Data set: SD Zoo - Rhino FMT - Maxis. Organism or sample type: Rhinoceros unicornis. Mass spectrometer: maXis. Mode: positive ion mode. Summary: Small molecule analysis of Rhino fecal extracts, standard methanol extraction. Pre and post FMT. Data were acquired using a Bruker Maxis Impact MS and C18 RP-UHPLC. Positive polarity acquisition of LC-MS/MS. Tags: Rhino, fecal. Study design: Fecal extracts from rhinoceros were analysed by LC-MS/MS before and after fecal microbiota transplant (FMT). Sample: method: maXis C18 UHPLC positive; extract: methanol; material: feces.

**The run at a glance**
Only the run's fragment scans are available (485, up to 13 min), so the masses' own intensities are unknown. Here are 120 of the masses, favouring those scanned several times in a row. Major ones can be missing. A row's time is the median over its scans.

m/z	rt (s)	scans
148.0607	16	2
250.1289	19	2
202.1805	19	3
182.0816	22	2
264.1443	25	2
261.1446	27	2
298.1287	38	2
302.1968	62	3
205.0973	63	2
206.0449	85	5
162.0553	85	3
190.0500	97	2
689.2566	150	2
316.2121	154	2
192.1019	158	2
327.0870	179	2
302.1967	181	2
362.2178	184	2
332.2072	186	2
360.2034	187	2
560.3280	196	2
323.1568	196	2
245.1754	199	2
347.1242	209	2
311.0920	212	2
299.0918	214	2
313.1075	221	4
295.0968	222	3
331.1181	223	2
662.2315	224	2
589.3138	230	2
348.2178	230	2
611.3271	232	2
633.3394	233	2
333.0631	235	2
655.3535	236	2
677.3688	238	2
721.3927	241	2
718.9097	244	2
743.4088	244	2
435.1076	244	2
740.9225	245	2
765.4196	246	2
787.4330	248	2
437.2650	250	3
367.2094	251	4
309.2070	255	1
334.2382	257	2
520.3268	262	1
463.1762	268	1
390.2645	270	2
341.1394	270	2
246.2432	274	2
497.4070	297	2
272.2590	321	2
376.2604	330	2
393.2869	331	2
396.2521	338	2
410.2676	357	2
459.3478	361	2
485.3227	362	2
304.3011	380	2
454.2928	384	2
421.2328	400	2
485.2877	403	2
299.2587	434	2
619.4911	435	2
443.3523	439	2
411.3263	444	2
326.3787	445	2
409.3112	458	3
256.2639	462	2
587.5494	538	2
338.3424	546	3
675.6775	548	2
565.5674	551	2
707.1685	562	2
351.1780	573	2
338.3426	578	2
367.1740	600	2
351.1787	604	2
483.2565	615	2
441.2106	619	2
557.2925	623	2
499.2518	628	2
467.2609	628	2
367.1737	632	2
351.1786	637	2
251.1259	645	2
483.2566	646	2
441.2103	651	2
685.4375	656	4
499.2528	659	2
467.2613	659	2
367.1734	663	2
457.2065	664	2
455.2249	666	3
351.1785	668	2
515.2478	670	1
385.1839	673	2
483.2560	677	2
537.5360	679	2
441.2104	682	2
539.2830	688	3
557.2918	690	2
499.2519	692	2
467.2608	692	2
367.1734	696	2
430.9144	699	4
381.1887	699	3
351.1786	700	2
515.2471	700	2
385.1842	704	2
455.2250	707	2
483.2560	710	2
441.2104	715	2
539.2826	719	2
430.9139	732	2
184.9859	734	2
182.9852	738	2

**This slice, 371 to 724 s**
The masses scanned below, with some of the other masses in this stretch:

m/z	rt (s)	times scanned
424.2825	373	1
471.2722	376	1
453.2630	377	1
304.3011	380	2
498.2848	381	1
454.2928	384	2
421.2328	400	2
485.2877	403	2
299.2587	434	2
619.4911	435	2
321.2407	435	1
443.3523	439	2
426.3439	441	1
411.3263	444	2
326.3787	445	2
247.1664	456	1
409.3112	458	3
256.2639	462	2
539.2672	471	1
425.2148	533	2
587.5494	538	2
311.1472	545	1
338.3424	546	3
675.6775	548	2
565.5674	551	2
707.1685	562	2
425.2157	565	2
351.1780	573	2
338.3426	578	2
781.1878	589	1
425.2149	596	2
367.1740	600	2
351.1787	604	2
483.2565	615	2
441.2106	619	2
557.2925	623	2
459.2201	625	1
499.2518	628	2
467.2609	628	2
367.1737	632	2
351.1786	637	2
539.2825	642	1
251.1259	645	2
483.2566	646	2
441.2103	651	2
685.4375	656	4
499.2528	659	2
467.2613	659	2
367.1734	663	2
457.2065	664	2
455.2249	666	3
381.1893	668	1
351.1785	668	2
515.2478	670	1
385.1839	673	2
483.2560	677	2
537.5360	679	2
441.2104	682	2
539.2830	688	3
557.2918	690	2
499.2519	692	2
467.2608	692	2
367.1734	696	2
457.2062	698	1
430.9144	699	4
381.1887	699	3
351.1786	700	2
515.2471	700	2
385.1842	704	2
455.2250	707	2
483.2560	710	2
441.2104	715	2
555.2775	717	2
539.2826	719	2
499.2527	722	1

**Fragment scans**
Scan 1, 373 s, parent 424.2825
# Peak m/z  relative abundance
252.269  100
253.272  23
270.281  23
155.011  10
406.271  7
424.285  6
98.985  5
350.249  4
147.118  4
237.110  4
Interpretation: Probably LPE O-15:1, C20H42NO6P, as [M+H]+. Confidence 0.88.

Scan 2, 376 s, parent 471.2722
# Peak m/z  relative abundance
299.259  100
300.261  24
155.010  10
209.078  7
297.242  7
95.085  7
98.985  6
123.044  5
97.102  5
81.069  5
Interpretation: Lipid LPG 15:0 (C21H43O9P, [M+H]+); chains and positions are not fixed. Confidence 0.91.

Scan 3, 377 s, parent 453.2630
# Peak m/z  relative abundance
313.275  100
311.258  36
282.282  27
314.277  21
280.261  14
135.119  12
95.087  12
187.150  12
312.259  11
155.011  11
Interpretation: Likely formula C21H41O8P ([M+H]+, ion C21H42O8P+). Confidence 0.73. Likely class: Glycerophospholipids. A better scan would help confirm this.

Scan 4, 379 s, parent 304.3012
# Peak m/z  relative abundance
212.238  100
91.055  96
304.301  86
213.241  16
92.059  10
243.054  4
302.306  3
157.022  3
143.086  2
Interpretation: [M]+ of C21H38N: Benzododecinium, CCCCCCCCCCCC[N+](C)(C)Cc1ccccc1, or an isomer much like it. Confidence 0.96. Likely class: Benzene and substituted derivatives.

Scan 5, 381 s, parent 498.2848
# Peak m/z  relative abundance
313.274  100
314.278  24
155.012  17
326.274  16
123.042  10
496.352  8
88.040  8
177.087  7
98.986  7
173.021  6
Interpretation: Tentative composition C22H45NO9P+. Confidence 0.77. Likely class: Glycerophospholipids. A better scan would help confirm this.

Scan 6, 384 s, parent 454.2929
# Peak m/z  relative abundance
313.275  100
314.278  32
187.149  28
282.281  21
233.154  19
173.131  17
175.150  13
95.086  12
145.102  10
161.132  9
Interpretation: Fragments are those of a lysophosphatidylethanolamine. Mass fits LPE 16:0, C21H44NO7P, as [M+H]+.

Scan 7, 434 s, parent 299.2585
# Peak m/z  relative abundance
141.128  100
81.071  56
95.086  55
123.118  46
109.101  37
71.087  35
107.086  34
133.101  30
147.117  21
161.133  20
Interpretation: Tentatively 10-Oxooctadecanoic acid, CCCCCCCCC(=O)CCCCCCCCC(=O)O (C18H34O3, [M+H]+). Confidence 0.65. Likely class: Fatty Acyls.
Candidates for C18H34O3 [M+H]+, with the chance of each: 0.65 10-Oxooctadecanoic acid, CCCCCCCCC(=O)CCCCCCCCC(=O)O; 0.35 other

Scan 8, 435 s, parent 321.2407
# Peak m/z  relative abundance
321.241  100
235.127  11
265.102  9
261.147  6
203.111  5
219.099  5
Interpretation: Appears at about the same time as scan 7, and together they fit one molecule, C18H34O3, as [M+H]+ there and [M+Na]+ here. So this ion is probably C18H34NaO3+.

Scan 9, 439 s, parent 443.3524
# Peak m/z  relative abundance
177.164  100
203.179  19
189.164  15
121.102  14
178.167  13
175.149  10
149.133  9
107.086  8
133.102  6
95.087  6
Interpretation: Likely formula C29H46O3 ([M+H]+, ion C29H47O3+). Confidence 0.86. Likely class: Prenol lipids.

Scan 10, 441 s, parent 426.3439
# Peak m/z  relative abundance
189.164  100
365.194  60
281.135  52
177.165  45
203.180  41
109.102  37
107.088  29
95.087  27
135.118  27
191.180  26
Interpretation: Tentative composition C29H45O2+. What was isolated is the M+1 isotope of that ion.

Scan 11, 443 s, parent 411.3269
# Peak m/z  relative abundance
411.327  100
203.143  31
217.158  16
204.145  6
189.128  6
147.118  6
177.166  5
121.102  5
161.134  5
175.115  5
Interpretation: Composition C28H43O2+; not identified further. Confidence 0.99.

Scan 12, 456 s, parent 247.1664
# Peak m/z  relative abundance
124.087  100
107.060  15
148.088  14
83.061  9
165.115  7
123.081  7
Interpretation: Tentative composition C12H19N6+. Confidence 0.74.

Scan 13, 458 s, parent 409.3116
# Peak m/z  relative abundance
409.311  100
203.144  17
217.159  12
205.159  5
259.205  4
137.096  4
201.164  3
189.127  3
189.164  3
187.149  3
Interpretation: Likely formula C28H40O2 ([M+H]+, ion C28H41O2+). Confidence 0.93.
Candidates for C28H40O2 [M+H]+, with the chance of each: 0.25 CC1CC(=O)CC2(C)C1CCC1(C)C2CC=C2C3=C(CCC(C)(C)C3=O)CCC21C; 0.13 CC1(C)CC(=O)C2=C(C1)C1=CCC3C(C)(CCC4C(C)(C)C(=O)CCC43C)C1CC2; 0.62 other

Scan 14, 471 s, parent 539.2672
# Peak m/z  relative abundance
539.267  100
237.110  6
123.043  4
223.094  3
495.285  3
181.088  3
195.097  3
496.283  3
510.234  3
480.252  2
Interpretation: Not annotated.

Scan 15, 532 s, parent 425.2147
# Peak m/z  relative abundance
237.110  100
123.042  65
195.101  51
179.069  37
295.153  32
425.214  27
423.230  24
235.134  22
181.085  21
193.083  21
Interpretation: Likely formula C20H34O8 ([M+Na]+, ion C20H34NaO8+). Confidence 0.89.

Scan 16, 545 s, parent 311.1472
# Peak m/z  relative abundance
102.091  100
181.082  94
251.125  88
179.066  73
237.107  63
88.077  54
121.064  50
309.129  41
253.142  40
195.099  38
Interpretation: Mass differences fit C2H4O2 to 251.125. Tentative composition C14H24NaO6+. A better scan would help confirm this.

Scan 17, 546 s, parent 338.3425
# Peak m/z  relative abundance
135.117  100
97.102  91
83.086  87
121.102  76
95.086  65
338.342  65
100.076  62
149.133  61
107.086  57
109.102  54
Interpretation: Composition C22H44NO+; not identified further. Confidence 1.00. Likely class: Fatty Acyls.

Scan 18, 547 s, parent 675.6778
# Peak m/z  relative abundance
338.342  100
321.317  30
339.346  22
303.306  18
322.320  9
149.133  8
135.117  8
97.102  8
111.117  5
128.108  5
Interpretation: Composition C44H87N2O2+; not identified further. Confidence 0.99. Likely class: Fatty Acyls.

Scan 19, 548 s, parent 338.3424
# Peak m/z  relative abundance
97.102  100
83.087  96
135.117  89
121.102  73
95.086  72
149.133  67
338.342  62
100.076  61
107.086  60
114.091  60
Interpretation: Composition C22H44NO+; not identified further. Confidence 1.00. Likely class: Fatty Acyls.

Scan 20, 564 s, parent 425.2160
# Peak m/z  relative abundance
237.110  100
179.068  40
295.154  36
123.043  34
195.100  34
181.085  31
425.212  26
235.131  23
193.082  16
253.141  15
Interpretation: Likely formula C20H34O8 ([M+Na]+, ion C20H34NaO8+). Confidence 0.90.

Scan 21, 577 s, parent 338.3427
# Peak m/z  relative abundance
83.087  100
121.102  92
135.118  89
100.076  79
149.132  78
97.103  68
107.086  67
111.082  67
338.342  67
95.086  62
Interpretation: C22H43NO, seen as [M+H]+: FA 22:1 amide. Class: fatty acid amide.

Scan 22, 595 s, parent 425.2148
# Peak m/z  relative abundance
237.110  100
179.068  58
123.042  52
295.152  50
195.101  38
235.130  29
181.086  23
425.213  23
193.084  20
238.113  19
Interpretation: Likely formula C20H34O8 ([M+Na]+, ion C20H34NaO8+). Confidence 0.90.

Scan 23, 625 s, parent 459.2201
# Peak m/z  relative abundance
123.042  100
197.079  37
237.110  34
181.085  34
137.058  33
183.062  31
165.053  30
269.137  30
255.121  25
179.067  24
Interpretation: Tentative composition C20H36NaO10+. Another ion of the same compound would help confirm this. Confidence 0.58.

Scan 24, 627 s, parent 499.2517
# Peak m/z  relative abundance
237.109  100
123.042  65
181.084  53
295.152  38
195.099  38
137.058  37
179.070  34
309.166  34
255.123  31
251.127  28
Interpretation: Formula candidates: C23H40NaO10+, score 0.14.

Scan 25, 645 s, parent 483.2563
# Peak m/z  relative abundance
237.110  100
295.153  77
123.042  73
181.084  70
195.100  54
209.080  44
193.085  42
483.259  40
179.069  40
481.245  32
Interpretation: Formula candidates: C23H40NaO9+, score 0.14.

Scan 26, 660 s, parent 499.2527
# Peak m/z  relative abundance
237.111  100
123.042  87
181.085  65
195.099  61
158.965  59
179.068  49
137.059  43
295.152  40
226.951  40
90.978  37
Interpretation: Tentative composition C23H40NaO10+. A better scan would help confirm this. Confidence 0.73.

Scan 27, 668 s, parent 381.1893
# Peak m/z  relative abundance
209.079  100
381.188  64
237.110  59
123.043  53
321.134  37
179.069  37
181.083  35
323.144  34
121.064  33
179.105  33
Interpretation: Likely formula C18H30O7 ([M+Na]+, ion C18H30NaO7+). A better scan would help confirm this. Confidence 0.82.

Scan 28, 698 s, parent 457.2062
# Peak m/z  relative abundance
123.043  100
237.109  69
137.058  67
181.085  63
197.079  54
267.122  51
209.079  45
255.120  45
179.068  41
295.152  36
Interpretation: Mass differences fit C6H10O5 to 295.152. Likely formula C20H34O10 ([M+Na]+, ion C20H34NaO10+). A better scan would help confirm this. Confidence 0.78.

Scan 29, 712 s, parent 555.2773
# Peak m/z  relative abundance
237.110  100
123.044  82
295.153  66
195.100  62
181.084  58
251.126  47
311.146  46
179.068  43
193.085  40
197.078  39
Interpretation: Formula candidates: C26H44NaO11+, score 0.12.

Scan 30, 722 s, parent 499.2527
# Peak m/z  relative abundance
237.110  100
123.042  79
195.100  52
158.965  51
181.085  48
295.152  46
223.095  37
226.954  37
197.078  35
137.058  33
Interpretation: Tentative composition C23H40NaO10+. A better scan would help confirm this. Confidence 0.73.

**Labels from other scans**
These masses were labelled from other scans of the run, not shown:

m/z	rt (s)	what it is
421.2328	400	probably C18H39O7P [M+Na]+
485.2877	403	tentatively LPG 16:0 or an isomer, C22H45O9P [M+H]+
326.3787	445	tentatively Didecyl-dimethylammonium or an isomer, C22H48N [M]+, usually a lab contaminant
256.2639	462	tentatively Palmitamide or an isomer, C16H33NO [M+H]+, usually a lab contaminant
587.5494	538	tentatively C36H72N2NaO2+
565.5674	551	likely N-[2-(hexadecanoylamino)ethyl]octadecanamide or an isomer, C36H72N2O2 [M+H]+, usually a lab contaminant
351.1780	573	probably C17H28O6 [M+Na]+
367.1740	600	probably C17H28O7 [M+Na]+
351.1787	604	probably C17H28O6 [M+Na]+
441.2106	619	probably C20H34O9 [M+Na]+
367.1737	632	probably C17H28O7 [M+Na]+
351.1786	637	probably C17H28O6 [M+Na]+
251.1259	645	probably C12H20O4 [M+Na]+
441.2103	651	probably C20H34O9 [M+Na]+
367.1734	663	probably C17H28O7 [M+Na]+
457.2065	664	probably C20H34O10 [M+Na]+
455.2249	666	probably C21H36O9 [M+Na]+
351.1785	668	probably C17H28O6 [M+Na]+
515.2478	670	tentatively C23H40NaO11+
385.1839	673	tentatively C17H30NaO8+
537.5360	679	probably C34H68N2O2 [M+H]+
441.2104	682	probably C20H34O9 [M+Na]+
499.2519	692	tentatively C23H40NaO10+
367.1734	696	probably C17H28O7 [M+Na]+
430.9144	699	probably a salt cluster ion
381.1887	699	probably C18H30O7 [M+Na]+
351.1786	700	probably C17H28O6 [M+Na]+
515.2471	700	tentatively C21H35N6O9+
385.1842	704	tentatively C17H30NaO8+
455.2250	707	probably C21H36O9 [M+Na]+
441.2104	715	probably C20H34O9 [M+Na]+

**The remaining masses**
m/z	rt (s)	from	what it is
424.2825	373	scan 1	likely LPE O-15:1, C20H42NO6P [M+H]+
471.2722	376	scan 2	LPG 15:0, C21H43O9P [M+H]+
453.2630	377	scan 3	probably C21H41O8P [M+H]+
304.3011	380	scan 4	Benzododecinium or an isomer, C21H38N [M]+, usually a lab contaminant
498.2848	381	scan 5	tentatively C22H45NO9P+
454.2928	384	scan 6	LPE 16:0, C21H44NO7P [M+H]+
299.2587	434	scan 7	tentatively 10-Oxooctadecanoic acid, C18H34O3 [M+H]+
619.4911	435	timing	probably [2M+Na]+ of the molecule that gives 299.2587 (tentatively 10-Oxooctadecanoic acid)
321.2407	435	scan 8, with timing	probably [M+Na]+ of the molecule that gives 299.2587 (tentatively 10-Oxooctadecanoic acid)
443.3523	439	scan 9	probably C29H46O3 [M+H]+
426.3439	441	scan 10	perhaps an isotope peak of C29H45O2+
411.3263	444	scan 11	C28H43O2+
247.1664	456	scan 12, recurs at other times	tentatively C12H19N6+ (perhaps background, or a peak's tail)
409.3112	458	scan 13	probably C28H40O2 [M+H]+
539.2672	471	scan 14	unassigned
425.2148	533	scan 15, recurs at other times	probably C20H34O8 [M+Na]+ (perhaps background, or a peak's tail)
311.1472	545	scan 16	tentatively C14H24NaO6+
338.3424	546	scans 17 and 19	C22H44NO+
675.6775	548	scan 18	C44H87N2O2+
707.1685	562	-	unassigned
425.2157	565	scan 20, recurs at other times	probably C20H34O8 [M+Na]+ (perhaps background, or a peak's tail)
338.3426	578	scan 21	putatively FA 22:1 amide, C22H43NO [M+H]+, usually a lab contaminant
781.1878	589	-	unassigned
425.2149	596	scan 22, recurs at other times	probably C20H34O8 [M+Na]+ (perhaps background, or a peak's tail)
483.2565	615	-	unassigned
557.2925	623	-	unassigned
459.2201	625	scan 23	tentatively C20H36NaO10+
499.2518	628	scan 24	unassigned
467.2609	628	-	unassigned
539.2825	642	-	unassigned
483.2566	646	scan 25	unassigned
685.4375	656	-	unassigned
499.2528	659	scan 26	tentatively C23H40NaO10+
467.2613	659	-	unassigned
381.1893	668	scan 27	probably C18H30O7 [M+Na]+
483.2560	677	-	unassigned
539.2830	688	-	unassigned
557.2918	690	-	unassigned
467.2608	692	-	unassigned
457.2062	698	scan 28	probably C20H34O10 [M+Na]+
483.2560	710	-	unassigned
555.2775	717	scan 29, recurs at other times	unassigned (perhaps background, or a peak's tail)
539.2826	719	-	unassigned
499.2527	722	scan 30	tentatively C23H40NaO10+

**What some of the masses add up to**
- At 434 s, 3 masses probably come from one molecule, tentatively 10-Oxooctadecanoic acid (C18H34O3): 299.2587 [M+H]+, 321.2407 [M+Na]+ and 619.4911 [2M+Na]+.